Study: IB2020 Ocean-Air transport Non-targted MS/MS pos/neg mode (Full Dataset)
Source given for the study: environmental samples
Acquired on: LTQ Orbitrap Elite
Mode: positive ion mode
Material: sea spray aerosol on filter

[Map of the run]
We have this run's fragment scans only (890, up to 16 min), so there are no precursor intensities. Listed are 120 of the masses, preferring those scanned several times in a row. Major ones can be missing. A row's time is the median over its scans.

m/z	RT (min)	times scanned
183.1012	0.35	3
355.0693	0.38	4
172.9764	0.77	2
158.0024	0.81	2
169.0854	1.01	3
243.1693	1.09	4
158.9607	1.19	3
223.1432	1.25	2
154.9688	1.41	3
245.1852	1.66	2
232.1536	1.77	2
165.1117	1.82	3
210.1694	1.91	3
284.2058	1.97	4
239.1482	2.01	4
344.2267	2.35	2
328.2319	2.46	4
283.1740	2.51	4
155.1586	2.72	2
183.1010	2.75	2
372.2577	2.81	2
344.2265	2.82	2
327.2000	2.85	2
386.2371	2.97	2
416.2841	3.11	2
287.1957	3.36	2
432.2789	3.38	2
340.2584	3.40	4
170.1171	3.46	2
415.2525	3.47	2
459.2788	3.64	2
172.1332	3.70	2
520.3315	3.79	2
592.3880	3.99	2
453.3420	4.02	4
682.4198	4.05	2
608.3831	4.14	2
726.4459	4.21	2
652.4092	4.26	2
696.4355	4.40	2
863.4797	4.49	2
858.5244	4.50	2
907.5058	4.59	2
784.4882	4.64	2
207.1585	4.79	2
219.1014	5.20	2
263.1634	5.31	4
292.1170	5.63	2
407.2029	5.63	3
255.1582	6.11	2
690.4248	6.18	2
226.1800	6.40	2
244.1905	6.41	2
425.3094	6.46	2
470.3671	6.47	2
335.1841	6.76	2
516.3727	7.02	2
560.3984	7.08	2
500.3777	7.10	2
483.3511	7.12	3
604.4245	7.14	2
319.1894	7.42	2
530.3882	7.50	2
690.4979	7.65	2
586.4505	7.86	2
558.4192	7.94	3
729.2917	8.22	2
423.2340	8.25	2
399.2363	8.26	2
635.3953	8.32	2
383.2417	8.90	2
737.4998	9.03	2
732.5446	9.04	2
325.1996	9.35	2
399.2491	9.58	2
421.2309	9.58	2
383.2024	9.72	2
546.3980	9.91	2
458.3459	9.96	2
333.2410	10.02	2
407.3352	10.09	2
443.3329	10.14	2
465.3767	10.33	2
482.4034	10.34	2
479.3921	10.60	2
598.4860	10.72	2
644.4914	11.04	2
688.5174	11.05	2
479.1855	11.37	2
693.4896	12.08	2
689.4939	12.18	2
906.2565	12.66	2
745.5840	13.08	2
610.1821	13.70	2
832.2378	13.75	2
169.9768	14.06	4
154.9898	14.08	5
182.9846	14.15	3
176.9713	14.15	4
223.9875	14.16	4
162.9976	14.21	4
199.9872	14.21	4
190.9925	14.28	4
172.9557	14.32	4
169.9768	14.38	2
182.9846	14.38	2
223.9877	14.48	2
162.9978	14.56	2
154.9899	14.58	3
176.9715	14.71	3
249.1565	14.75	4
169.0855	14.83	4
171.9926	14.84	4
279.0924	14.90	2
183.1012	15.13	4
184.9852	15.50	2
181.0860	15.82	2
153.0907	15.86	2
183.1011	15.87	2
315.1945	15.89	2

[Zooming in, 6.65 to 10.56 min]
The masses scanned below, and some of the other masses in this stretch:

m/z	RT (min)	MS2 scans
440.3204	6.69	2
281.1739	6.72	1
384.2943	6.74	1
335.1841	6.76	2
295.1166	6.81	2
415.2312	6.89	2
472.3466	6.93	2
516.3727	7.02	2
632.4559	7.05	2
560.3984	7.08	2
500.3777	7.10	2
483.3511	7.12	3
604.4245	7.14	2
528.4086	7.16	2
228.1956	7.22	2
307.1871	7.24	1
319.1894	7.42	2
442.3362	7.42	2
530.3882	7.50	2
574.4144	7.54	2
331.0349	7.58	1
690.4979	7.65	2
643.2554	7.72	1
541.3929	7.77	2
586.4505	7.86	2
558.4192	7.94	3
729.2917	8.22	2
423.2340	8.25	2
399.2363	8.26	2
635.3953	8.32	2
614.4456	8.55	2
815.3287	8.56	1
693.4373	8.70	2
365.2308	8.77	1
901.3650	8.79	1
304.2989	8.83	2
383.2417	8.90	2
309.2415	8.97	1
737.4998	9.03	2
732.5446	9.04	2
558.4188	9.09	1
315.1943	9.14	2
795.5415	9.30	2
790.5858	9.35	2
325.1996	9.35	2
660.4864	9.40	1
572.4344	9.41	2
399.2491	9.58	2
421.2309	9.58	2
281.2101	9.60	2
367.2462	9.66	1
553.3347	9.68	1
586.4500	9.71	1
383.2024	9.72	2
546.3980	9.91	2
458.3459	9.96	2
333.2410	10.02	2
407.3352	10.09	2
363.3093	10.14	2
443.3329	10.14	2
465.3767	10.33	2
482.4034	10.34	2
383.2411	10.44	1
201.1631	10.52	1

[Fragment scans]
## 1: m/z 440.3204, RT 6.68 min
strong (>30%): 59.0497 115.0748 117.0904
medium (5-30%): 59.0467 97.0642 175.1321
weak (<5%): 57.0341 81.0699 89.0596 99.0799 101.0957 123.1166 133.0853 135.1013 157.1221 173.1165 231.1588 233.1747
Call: C21H46NO8+; most likely C21H42O8 as [M+NH4]+. No structure assigned. (p = 0.96). Class: Organooxygen compounds.
Peak formulas, by exact mass:
  59.0497 C3H7O+
  97.0642 C6H9O+
  115.0748 C6H11O2+
  117.0904 C6H13O2+
  173.1165 C9H17O3+
  175.1321 C9H19O3+
Structure candidates for C21H42O8 [M+NH4]+, most likely first:
  0.13 CC(O)COC(C)COC(C)COC(C)COC(C)COC(C)COCC1CO1 (in silico)
  0.87 other

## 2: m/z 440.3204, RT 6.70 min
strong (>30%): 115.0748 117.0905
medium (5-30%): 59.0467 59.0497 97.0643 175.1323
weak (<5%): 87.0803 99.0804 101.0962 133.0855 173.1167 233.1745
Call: C21H46NO8+; most likely C21H42O8 as [M+NH4]+. No structure assigned. (p = 0.97). Class: Organooxygen compounds.
Peak formulas, by exact mass:
  59.0497 C3H7O+
  97.0643 C6H9O+
  115.0748 C6H11O2+
  117.0905 C6H13O2+
  173.1167 C9H17O3+
  175.1323 C9H19O3+
Structure candidates for C21H42O8 [M+NH4]+, most likely first:
  0.13 CC(O)COC(C)COC(C)COC(C)COC(C)COC(C)COCC1CO1 (in silico)
  0.87 other

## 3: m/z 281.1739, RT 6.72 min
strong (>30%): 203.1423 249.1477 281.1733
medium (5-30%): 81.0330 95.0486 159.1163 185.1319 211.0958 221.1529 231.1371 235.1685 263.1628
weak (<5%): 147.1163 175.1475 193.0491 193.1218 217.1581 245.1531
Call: C16H25O4+; most likely C16H24O4 as [M+H]+. No structure assigned. (p = 0.82).
Peak formulas, by exact mass:
  81.0330 C5H5O+
  95.0486 C6H7O+
  159.1163 C12H15+
  185.1319 C14H17+
  203.1423 C14H19O+ (loss of C2H6O3)
  211.0958 C11H15O4+ (loss of C5H10)
  217.1581 C15H21O+ (loss of CH2O2 + H2O)
  221.1529 C14H21O2+ (loss of C2H4O2)
  231.1371 C15H19O2+
  235.1685 C15H23O2+ (loss of CH2O2)
  249.1477 C15H21O3+ (loss of CH4O)
  263.1628 C16H23O3+ (loss of H2O)
  281.1733 C16H25O4+ (precursor)

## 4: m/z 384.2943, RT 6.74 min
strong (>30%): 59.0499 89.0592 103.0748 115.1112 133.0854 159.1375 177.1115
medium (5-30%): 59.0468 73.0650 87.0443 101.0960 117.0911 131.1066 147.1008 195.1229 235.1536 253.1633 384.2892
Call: C18H42NO7+; most likely C18H38O7 as [M+NH4]+. No structure assigned. (p = 0.95). Class: Organooxygen compounds.
Peak formulas, by exact mass:
  59.0499 C3H7O+
  73.0650 C4H9O+
  87.0443 C4H7O2+
  89.0592 C4H9O2+
  101.0960 C6H13O+
  103.0748 C5H11O2+
  115.1112 C7H15O+
  117.0911 C6H13O2+
  131.1066 C7H15O2+
  133.0854 C6H13O3+
  147.1008 C7H15O3+
  159.1375 C9H19O2+
  177.1115 C8H17O4+
  253.1633 C11H25O6+
  384.2892 C18H42NO7+ (precursor)

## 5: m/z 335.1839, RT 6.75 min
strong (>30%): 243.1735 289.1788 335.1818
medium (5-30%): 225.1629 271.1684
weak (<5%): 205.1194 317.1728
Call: C19H27O5+; most likely C19H26O5 as [M+H]+. No structure assigned. (p = 0.86).
Peak formulas, by exact mass:
  225.1629 C17H21+
  243.1735 C17H23O+ (loss of C2H4O4)
  271.1684 C18H23O2+ (loss of CH2O2 + H2O)
  289.1788 C18H25O3+ (loss of CH2O2)
  335.1818 C19H27O5+ (precursor)

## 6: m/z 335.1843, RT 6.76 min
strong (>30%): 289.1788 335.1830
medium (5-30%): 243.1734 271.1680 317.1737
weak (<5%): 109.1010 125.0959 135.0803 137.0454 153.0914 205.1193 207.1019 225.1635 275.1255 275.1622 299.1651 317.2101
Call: C19H27O5+; most likely C19H26O5 as [M+H]+. No structure assigned. (p = 0.85).
Peak formulas, by exact mass:
  225.1635 C17H21+
  243.1734 C17H23O+ (loss of C2H4O4)
  271.1680 C18H23O2+ (loss of CH2O2 + H2O)
  289.1788 C18H25O3+ (loss of CH2O2)
  317.1737 C19H25O4+ (loss of H2O)
  335.1830 C19H27O5+ (precursor)

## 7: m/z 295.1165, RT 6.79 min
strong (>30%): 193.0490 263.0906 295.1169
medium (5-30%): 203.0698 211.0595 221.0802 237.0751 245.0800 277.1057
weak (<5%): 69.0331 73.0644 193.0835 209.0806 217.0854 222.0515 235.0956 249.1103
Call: C15H19O6+; most likely C15H18O6 as [M+H]+. No structure assigned. (p = 0.86).
Peak formulas, by exact mass:
  69.0331 C4H5O+
  193.0490 C10H9O4+
  203.0698 C12H11O3+ (loss of C3H8O3)
  211.0595 C10H11O5+ (loss of C5H8O)
  221.0802 C12H13O4+ (loss of C3H6O2)
  235.0956 C13H15O4+ (loss of C2H4O2)
  237.0751 C12H13O5+ (loss of C3H6O)
  245.0800 C14H13O4+
  263.0906 C14H15O5+ (loss of CH4O)
  277.1057 C15H17O5+ (loss of H2O)
  295.1169 C15H19O6+ (precursor)
Structure candidates for C15H18O6 [M+H]+, most likely first:
  0.18 Erinaceolactone G, COC(=O)CC(C)Cc1c(OC)cc2c(c1O)COC2=O
  0.03 COc1cc(O)c2c(c1)C1OC(C)(OC)CC1(O)CC2=O
  0.79 other

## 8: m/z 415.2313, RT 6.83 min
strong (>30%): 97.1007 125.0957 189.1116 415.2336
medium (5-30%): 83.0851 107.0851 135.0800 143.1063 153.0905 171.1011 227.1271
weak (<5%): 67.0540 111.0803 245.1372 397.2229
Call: The ion is C21H35O8+. (p = 0.96).
Peak formulas, by exact mass:
  83.0851 C6H11+
  97.1007 C7H13+
  107.0851 C8H11+
  125.0957 C8H13O+
  135.0800 C9H11O+
  143.1063 C8H15O2+
  153.0905 C9H13O2+
  171.1011 C9H15O3+
  189.1116 C9H17O4+
  227.1271 C12H19O4+
  415.2336 C21H35O8+ (precursor)

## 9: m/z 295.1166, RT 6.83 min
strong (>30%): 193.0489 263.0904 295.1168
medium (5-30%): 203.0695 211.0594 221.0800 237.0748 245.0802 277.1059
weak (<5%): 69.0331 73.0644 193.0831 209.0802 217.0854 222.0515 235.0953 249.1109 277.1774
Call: C15H19O6+; most likely C15H18O6 as [M+H]+. No structure assigned. (p = 0.86).
Peak formulas, by exact mass:
  69.0331 C4H5O+
  193.0489 C10H9O4+
  203.0695 C12H11O3+ (loss of C3H8O3)
  211.0594 C10H11O5+ (loss of C5H8O)
  221.0800 C12H13O4+ (loss of C3H6O2)
  235.0953 C13H15O4+ (loss of C2H4O2)
  237.0748 C12H13O5+ (loss of C3H6O)
  245.0802 C14H13O4+
  249.1109 C14H17O4+ (loss of CH2O2)
  263.0904 C14H15O5+ (loss of CH4O)
  277.1059 C15H17O5+ (loss of H2O)
  295.1168 C15H19O6+ (precursor)
Structure candidates for C15H18O6 [M+H]+, most likely first:
  0.18 Erinaceolactone G, COC(=O)CC(C)Cc1c(OC)cc2c(c1O)COC2=O
  0.03 COc1cc(O)c2c(c1)C1OC(C)(OC)CC1(O)CC2=O
  0.79 other

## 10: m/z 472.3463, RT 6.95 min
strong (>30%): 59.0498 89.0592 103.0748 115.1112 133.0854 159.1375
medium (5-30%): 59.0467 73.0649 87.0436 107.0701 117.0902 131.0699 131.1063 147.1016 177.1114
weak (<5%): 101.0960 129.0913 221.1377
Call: C22H50NO9+; most likely C22H46O9 as [M+NH4]+. No structure assigned. (p = 0.96). Class: Organooxygen compounds.
Peak formulas, by exact mass:
  59.0498 C3H7O+
  73.0649 C4H9O+
  87.0436 C4H7O2+
  89.0592 C4H9O2+
  101.0960 C6H13O+
  103.0748 C5H11O2+
  107.0701 C4H11O3+
  115.1112 C7H15O+
  117.0902 C6H13O2+
  129.0913 C7H13O2+
  131.0699 C6H11O3+
  131.1063 C7H15O2+
  133.0854 C6H13O3+
  147.1016 C7H15O3+
  159.1375 C9H19O2+
  177.1114 C8H17O4+
  221.1377 C10H21O5+

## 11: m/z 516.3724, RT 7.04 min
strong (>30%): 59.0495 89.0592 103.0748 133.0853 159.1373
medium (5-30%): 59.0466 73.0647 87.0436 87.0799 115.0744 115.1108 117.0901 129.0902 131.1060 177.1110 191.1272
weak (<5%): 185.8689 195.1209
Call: C24H54NO10+; most likely C24H50O10 as [M+NH4]+. No structure assigned. (p = 0.95). Class: Organooxygen compounds.
Peak formulas, by exact mass:
  59.0495 C3H7O+
  73.0647 C4H9O+
  87.0436 C4H7O2+
  87.0799 C5H11O+
  89.0592 C4H9O2+
  103.0748 C5H11O2+
  115.0744 C6H11O2+
  115.1108 C7H15O+
  117.0901 C6H13O2+
  129.0902 C7H13O2+
  131.1060 C7H15O2+
  133.0853 C6H13O3+
  159.1373 C9H19O2+
  177.1110 C8H17O4+
  191.1272 C9H19O4+
  195.1209 C8H19O5+

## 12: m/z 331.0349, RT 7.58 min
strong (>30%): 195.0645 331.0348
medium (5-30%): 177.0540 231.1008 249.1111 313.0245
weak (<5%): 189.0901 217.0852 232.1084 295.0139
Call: Tentative composition C14H18BrO4+. What was isolated is the M+2 isotope of that ion. (p = 0.55)

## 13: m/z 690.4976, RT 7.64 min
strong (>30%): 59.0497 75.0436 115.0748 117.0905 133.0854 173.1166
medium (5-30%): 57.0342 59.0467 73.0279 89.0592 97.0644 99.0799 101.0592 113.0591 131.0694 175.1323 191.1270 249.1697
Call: C33H72NO13+; most likely C33H68O13 as [M+NH4]+. No structure assigned. (p = 0.82).
Peak formulas, by exact mass:
  57.0342 C3H5O+
  59.0497 C3H7O+
  73.0279 C3H5O2+
  75.0436 C3H7O2+
  89.0592 C4H9O2+
  97.0644 C6H9O+
  99.0799 C6H11O+
  101.0592 C5H9O2+
  113.0591 C6H9O2+
  115.0748 C6H11O2+
  117.0905 C6H13O2+
  131.0694 C6H11O3+
  133.0854 C6H13O3+
  173.1166 C9H17O3+
  175.1323 C9H19O3+
  191.1270 C9H19O4+

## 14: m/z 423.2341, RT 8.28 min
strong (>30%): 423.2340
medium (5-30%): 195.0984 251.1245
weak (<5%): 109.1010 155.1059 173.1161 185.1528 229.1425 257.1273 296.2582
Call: Tentative composition C21H36NaO7+.
Peak formulas, by exact mass:
  109.1010 C8H13+
  155.1059 C9H15O2+
  173.1161 C9H17O3+
  185.1528 C11H21O2+
  195.0984 C9H16NaO3+
  229.1425 C12H21O4+
  251.1245 C12H20NaO4+
  423.2340 C21H36NaO7+ (precursor)

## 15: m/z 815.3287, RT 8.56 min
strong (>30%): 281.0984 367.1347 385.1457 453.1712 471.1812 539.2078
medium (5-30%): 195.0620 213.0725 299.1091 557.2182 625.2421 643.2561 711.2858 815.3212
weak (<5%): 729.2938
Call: Likely CC(O)CC(=O)OC(C)CC(=O)OC(C)CC(=O)OC(C)CC(=O)OC(C)CC(=O)OC(C)CC(=O)OC(C)CC(=O)OC(C)CC(=O)OC(C)CC(=O)O (C36H56O19, [M+Na]+). (p = 0.79). Class: Carboxylic acids and derivatives.
Peak formulas, by exact mass:
  195.0620 C8H12NaO4+
  213.0725 C8H14NaO5+
  281.0984 C12H18NaO6+
  299.1091 C12H20NaO7+
  367.1347 C16H24NaO8+
  385.1457 C16H26NaO9+
  453.1712 C20H30NaO10+
  471.1812 C20H32NaO11+
  539.2078 C24H36NaO12+
  557.2182 C24H38NaO13+
  625.2421 C28H42NaO14+
  729.2938 C34H49O17+
  815.3212 C36H56NaO19+ (precursor)
Structure candidates for C36H56O19 [M+Na]+, most likely first:
  0.79 CC(O)CC(=O)OC(C)CC(=O)OC(C)CC(=O)OC(C)CC(=O)OC(C)CC(=O)OC(C)CC(=O)OC(C)CC(=O)OC(C)CC(=O)OC(C)CC(=O)O
  0.21 other

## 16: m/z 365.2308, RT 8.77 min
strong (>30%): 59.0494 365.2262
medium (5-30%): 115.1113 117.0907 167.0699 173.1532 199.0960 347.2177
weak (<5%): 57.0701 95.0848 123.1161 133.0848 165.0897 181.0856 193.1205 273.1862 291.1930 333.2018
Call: Low-mass fragments fit 173.1532 C10H21O2+, 167.0699 C9H11O3+, 123.1161 C9H15+, 117.0907 C6H13O2+, 115.1113 C7H15O+, 95.0848 C7H11+. No confident formula. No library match.

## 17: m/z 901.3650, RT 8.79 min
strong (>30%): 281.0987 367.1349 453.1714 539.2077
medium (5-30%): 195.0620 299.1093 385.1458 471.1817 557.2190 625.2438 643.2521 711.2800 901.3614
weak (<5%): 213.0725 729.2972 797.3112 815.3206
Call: Likely CC(O)CC(=O)OC(C)CC(=O)OC(C)CC(=O)OC(C)CC(=O)OC(C)CC(=O)OC(C)CC(=O)OC(C)CC(=O)OC(C)CC(=O)OC(C)CC(=O)OC(C)CC(=O)O (C40H62O21, [M+Na]+). (p = 0.76). Class: Carboxylic acids and derivatives.
Peak formulas, by exact mass:
  195.0620 C8H12NaO4+
  213.0725 C8H14NaO5+
  281.0987 C12H18NaO6+
  299.1093 C12H20NaO7+
  367.1349 C16H24NaO8+
  385.1458 C16H26NaO9+
  453.1714 C20H30NaO10+
  471.1817 C20H32NaO11+
  539.2077 C24H36NaO12+
  625.2438 C28H42NaO14+
  711.2800 C32H48NaO16+
  901.3614 C40H62NaO21+ (precursor)
Structure candidates for C40H62O21 [M+Na]+, most likely first:
  0.76 CC(O)CC(=O)OC(C)CC(=O)OC(C)CC(=O)OC(C)CC(=O)OC(C)CC(=O)OC(C)CC(=O)OC(C)CC(=O)OC(C)CC(=O)OC(C)CC(=O)OC(C)CC(=O)O
  0.24 other

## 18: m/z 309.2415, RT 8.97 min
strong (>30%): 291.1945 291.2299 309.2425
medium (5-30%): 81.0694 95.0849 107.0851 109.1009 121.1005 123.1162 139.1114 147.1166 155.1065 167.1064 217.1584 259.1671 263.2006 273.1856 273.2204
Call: C19H33O3+; most likely C19H32O3 as [M+H]+. No structure assigned. (p = 0.78).
Peak formulas, by exact mass:
  81.0694 C6H9+
  95.0849 C7H11+
  107.0851 C8H11+
  109.1009 C8H13+
  121.1005 C9H13+
  123.1162 C9H15+
  139.1114 C9H15O+
  147.1166 C11H15+
  155.1065 C9H15O2+
  167.1064 C10H15O2+
  273.2204 C19H29O+ (loss of 2 H2O)
  291.2299 C19H31O2+ (loss of H2O)
  309.2425 C19H33O3+ (precursor)

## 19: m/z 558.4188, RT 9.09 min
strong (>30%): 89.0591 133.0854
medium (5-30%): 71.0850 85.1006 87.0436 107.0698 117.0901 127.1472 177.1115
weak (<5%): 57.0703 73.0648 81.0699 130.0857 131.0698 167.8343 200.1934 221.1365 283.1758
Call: Tentatively CCCCCCCCCOCCOCCOCCOCCOCCOCCOCCOCCOCCO (C27H56O10, [M+NH4]+). (p = 0.54). Class: Organooxygen compounds.
Peak formulas, by exact mass:
  71.0850 C5H11+
  85.1006 C6H13+
  87.0436 C4H7O2+
  89.0591 C4H9O2+
  107.0698 C4H11O3+
  117.0901 C6H13O2+
  127.1472 C9H19+
  133.0854 C6H13O3+
  177.1115 C8H17O4+
  221.1365 C10H21O5+
Structure candidates for C27H56O10 [M+NH4]+, most likely first:
  0.54 CCCCCCCCCOCCOCCOCCOCCOCCOCCOCCOCCOCCO
  0.46 other

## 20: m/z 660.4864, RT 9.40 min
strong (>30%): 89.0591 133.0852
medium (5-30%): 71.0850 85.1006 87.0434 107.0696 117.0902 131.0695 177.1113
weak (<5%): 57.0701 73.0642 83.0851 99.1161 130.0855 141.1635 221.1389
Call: Tentatively CCCCCCCCCCOCCOCCOCCOCCOCCOCCOCCOCCOCCOCCOCCO or a related isomer (C32H66O12, [M+NH4]+). (p = 0.61). Class: Organooxygen compounds.
Peak formulas, by exact mass:
  71.0850 C5H11+
  73.0642 C4H9O+
  85.1006 C6H13+
  87.0434 C4H7O2+
  89.0591 C4H9O2+
  107.0696 C4H11O3+
  117.0902 C6H13O2+
  131.0695 C6H11O3+
  133.0852 C6H13O3+
  177.1113 C8H17O4+

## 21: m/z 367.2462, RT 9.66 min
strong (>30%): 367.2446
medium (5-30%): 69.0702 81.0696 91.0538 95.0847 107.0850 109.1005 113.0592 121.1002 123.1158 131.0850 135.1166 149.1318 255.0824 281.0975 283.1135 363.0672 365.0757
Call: Tentative composition C21H35O5+. (p = 0.82).
Peak formulas, by exact mass:
  69.0702 C5H9+
  81.0696 C6H9+
  91.0538 C7H7+
  95.0847 C7H11+
  107.0850 C8H11+
  109.1005 C8H13+
  113.0592 C6H9O2+
  121.1002 C9H13+
  123.1158 C9H15+
  131.0850 C10H11+
  135.1166 C10H15+
  149.1318 C11H17+
  367.2446 C21H35O5+ (precursor)

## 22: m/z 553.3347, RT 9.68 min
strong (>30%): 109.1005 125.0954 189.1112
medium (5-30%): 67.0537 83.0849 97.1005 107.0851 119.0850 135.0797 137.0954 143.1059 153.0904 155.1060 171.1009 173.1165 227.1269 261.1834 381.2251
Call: Tentative composition C30H49O9+. (p = 0.67).
Peak formulas, by exact mass:
  67.0537 C5H7+
  83.0849 C6H11+
  97.1005 C7H13+
  107.0851 C8H11+
  109.1005 C8H13+
  119.0850 C9H11+
  125.0954 C8H13O+
  135.0797 C9H11O+
  137.0954 C9H13O+
  143.1059 C8H15O2+
  153.0904 C9H13O2+
  155.1060 C9H15O2+
  171.1009 C9H15O3+
  173.1165 C9H17O3+
  189.1112 C9H17O4+
  227.1269 C12H19O4+
  261.1834 C17H25O2+
  381.2251 C21H33O6+

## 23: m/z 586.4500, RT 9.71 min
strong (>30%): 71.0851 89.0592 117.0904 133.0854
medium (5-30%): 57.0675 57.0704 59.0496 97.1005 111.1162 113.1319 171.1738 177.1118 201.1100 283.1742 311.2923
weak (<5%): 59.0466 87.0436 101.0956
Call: Tentatively CCCCCCCCCCCOCCOCCOCCOCCOCCOCCOCCOCCOCCO or a related isomer (C29H60O10, [M+NH4]+). (p = 0.51). Class: Organooxygen compounds.
Peak formulas, by exact mass:
  57.0704 C4H9+
  59.0496 C3H7O+
  71.0851 C5H11+
  87.0436 C4H7O2+
  89.0592 C4H9O2+
  97.1005 C7H13+
  101.0956 C6H13O+
  111.1162 C8H15+
  113.1319 C8H17+
  117.0904 C6H13O2+
  133.0854 C6H13O3+
  171.1738 C11H23O+
  177.1118 C8H17O4+
  283.1742 C12H27O7+
  311.2923 C20H39O2+

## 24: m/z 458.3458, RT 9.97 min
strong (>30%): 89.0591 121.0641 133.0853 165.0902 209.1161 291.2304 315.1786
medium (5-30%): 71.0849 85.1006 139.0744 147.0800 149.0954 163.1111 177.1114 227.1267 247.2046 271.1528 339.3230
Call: C25H48NO6+; most likely C25H44O6 as [M+NH4]+. No structure assigned. (p = 0.99). Class: Benzene and substituted derivatives.
Peak formulas, by exact mass:
  71.0849 C5H11+
  85.1006 C6H13+
  121.0641 C8H9O+
  139.0744 C8H11O2+
  147.0800 C10H11O+
  149.0954 C10H13O+
  163.1111 C11H15O+
  165.0902 C10H13O2+
  209.1161 C12H17O3+
  227.1267 C12H19O4+
  247.2046 C17H27O+
  271.1528 C14H23O5+
  315.1786 C16H27O6+
Structure candidates for C25H44O6 [M+NH4]+, most likely first:
  0.28 CCCCCCC(C)(C)c1ccc(OCCOCCOCCOCCOCCO)cc1
  0.14 CCCCCCCCCc1ccc(OCCOCCOCCOCCOCCO)cc1
  0.58 other

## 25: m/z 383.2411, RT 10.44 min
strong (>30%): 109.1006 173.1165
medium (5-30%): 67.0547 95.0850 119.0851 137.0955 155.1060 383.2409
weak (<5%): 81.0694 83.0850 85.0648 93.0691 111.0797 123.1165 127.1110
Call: Tentative composition C21H35O6+. A better scan would help confirm this. (p = 0.69).
Peak formulas, by exact mass:
  67.0547 C5H7+
  81.0694 C6H9+
  95.0850 C7H11+
  109.1006 C8H13+
  119.0851 C9H11+
  137.0955 C9H13O+
  155.1060 C9H15O2+
  173.1165 C9H17O3+
  383.2409 C21H35O6+ (precursor)

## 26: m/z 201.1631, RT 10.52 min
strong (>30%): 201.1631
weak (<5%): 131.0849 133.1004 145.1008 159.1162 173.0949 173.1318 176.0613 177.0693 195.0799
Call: The ion is C15H21+. (p = 0.96).
Peak formulas, by exact mass:
  131.0849 C10H11+ (loss of C5H10)
  133.1004 C10H13+ (loss of C5H8)
  145.1008 C11H13+ (loss of C4H8)
  159.1162 C12H15+ (loss of C3H6)
  173.1318 C13H17+ (loss of C2H4)
  201.1631 C15H21+ (precursor)

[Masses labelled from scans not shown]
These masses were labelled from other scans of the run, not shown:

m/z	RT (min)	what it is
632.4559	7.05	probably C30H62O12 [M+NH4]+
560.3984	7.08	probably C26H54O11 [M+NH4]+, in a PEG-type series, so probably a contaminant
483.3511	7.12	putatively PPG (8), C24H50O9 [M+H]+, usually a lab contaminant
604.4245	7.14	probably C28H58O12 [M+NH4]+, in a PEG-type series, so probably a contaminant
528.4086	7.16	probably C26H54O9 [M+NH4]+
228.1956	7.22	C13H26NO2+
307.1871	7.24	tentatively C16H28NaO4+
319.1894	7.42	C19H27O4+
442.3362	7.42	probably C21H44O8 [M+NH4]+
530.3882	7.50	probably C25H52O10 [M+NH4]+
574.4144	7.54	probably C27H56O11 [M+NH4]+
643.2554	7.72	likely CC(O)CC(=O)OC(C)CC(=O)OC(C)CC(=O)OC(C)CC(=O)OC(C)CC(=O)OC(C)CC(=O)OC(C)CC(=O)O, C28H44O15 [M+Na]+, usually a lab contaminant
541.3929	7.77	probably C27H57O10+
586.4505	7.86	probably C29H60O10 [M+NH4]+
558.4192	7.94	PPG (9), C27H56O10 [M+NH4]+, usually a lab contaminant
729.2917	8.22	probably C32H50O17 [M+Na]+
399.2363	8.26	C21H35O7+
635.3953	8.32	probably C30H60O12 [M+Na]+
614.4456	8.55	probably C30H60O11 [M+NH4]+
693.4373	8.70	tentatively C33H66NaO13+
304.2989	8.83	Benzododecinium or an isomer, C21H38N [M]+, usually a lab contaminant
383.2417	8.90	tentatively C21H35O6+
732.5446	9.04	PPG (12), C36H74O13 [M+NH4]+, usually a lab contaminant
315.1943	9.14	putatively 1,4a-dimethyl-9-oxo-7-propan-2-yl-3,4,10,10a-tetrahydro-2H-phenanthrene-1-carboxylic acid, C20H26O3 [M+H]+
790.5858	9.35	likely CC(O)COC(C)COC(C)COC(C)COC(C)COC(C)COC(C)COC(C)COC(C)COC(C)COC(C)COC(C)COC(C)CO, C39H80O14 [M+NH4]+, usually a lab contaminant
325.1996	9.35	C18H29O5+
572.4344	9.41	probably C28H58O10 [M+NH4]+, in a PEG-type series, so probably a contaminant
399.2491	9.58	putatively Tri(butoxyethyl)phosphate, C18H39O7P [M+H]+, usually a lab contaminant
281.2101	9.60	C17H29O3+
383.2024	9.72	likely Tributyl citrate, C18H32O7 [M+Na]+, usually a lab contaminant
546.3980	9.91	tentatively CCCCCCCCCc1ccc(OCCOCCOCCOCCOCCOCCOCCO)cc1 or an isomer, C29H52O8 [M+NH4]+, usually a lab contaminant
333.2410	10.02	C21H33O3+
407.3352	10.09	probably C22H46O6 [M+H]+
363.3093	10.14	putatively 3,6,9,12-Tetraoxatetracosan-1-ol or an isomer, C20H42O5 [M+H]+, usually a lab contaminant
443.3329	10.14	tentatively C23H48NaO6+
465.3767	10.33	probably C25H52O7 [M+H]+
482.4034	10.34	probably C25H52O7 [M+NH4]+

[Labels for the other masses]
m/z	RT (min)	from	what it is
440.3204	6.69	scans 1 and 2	probably C21H42O8 [M+NH4]+
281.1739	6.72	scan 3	probably C16H24O4 [M+H]+
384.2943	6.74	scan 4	probably C18H38O7 [M+NH4]+, in a PEG-type series, so probably a contaminant
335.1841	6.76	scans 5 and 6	probably C19H26O5 [M+H]+
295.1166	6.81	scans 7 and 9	probably C15H18O6 [M+H]+
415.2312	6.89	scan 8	C21H35O8+
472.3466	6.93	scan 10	probably C22H46O9 [M+NH4]+, in a PEG-type series, so probably a contaminant
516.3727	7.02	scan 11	probably C24H50O10 [M+NH4]+, in a PEG-type series, so probably a contaminant
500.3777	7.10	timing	probably [M+NH4]+ of the molecule that gives 483.3511 (putatively PPG (8)), usually a lab contaminant
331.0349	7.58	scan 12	perhaps an isotope peak of C14H18BrO4+
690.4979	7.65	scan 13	probably C33H68O13 [M+NH4]+
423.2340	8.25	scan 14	tentatively C21H36NaO7+
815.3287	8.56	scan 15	likely CC(O)CC(=O)OC(C)CC(=O)OC(C)CC(=O)OC(C)CC(=O)OC(C)CC(=O)OC(C)CC(=O)OC(C)CC(=O)OC(C)CC(=O)OC(C)CC(=O)O, C36H56O19 [M+Na]+, usually a lab contaminant
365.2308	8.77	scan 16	unassigned
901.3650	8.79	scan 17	likely CC(O)CC(=O)OC(C)CC(=O)OC(C)CC(=O)OC(C)CC(=O)OC(C)CC(=O)OC(C)CC(=O)OC(C)CC(=O)OC(C)CC(=O)OC(C)CC(=O)OC(C)CC(=O)O, C40H62O21 [M+Na]+
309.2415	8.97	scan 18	probably C19H32O3 [M+H]+
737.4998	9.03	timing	probably [M+Na]+ of the molecule that gives 732.5446 (PPG (12)), usually a lab contaminant
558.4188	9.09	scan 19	tentatively CCCCCCCCCOCCOCCOCCOCCOCCOCCOCCOCCOCCO, C27H56O10 [M+NH4]+, usually a lab contaminant
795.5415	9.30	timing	probably [M+Na]+ of the molecule that gives 790.5858 (C39H80O14), usually a lab contaminant
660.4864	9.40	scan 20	tentatively CCCCCCCCCCOCCOCCOCCOCCOCCOCCOCCOCCOCCOCCOCCO or an isomer, C32H66O12 [M+NH4]+, usually a lab contaminant
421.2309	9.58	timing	probably [M+Na]+ of the molecule that gives 399.2491 (putatively Tri(butoxyethyl)phosphate), usually a lab contaminant
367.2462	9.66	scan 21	tentatively C21H35O5+
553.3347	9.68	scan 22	tentatively C30H49O9+
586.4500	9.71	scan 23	tentatively CCCCCCCCCCCOCCOCCOCCOCCOCCOCCOCCOCCOCCO or an isomer, C29H60O10 [M+NH4]+, usually a lab contaminant
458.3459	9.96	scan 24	probably C25H44O6 [M+NH4]+, in a PEG-type series, so probably a contaminant
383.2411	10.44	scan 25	tentatively C21H35O6+
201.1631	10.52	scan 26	C15H21+

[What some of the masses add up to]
- At 7.12 min, 2 masses probably come from one molecule, putatively PPG (8) (C24H50O9), usually a lab contaminant: 483.3511 [M+H]+ and 500.3777 [M+NH4]+.
- At 9.04 min, 2 masses probably come from one molecule, PPG (12) (C36H74O13), usually a lab contaminant: 732.5446 [M+NH4]+ and 737.4998 [M+Na]+.
- At 9.35 min, 2 masses probably come from one molecule, likely CC(O)COC(C)COC(C)COC(C)COC(C)COC(C)COC(C)COC(C)COC(C)COC(C)COC(C)COC(C)COC(C)CO (C39H80O14), usually a lab contaminant: 790.5858 [M+NH4]+ and 795.5415 [M+Na]+.
- At 9.58 min, 2 masses probably come from one molecule, putatively Tri(butoxyethyl)phosphate (C18H39O7P), usually a lab contaminant: 399.2491 [M+H]+ and 421.2309 [M+Na]+.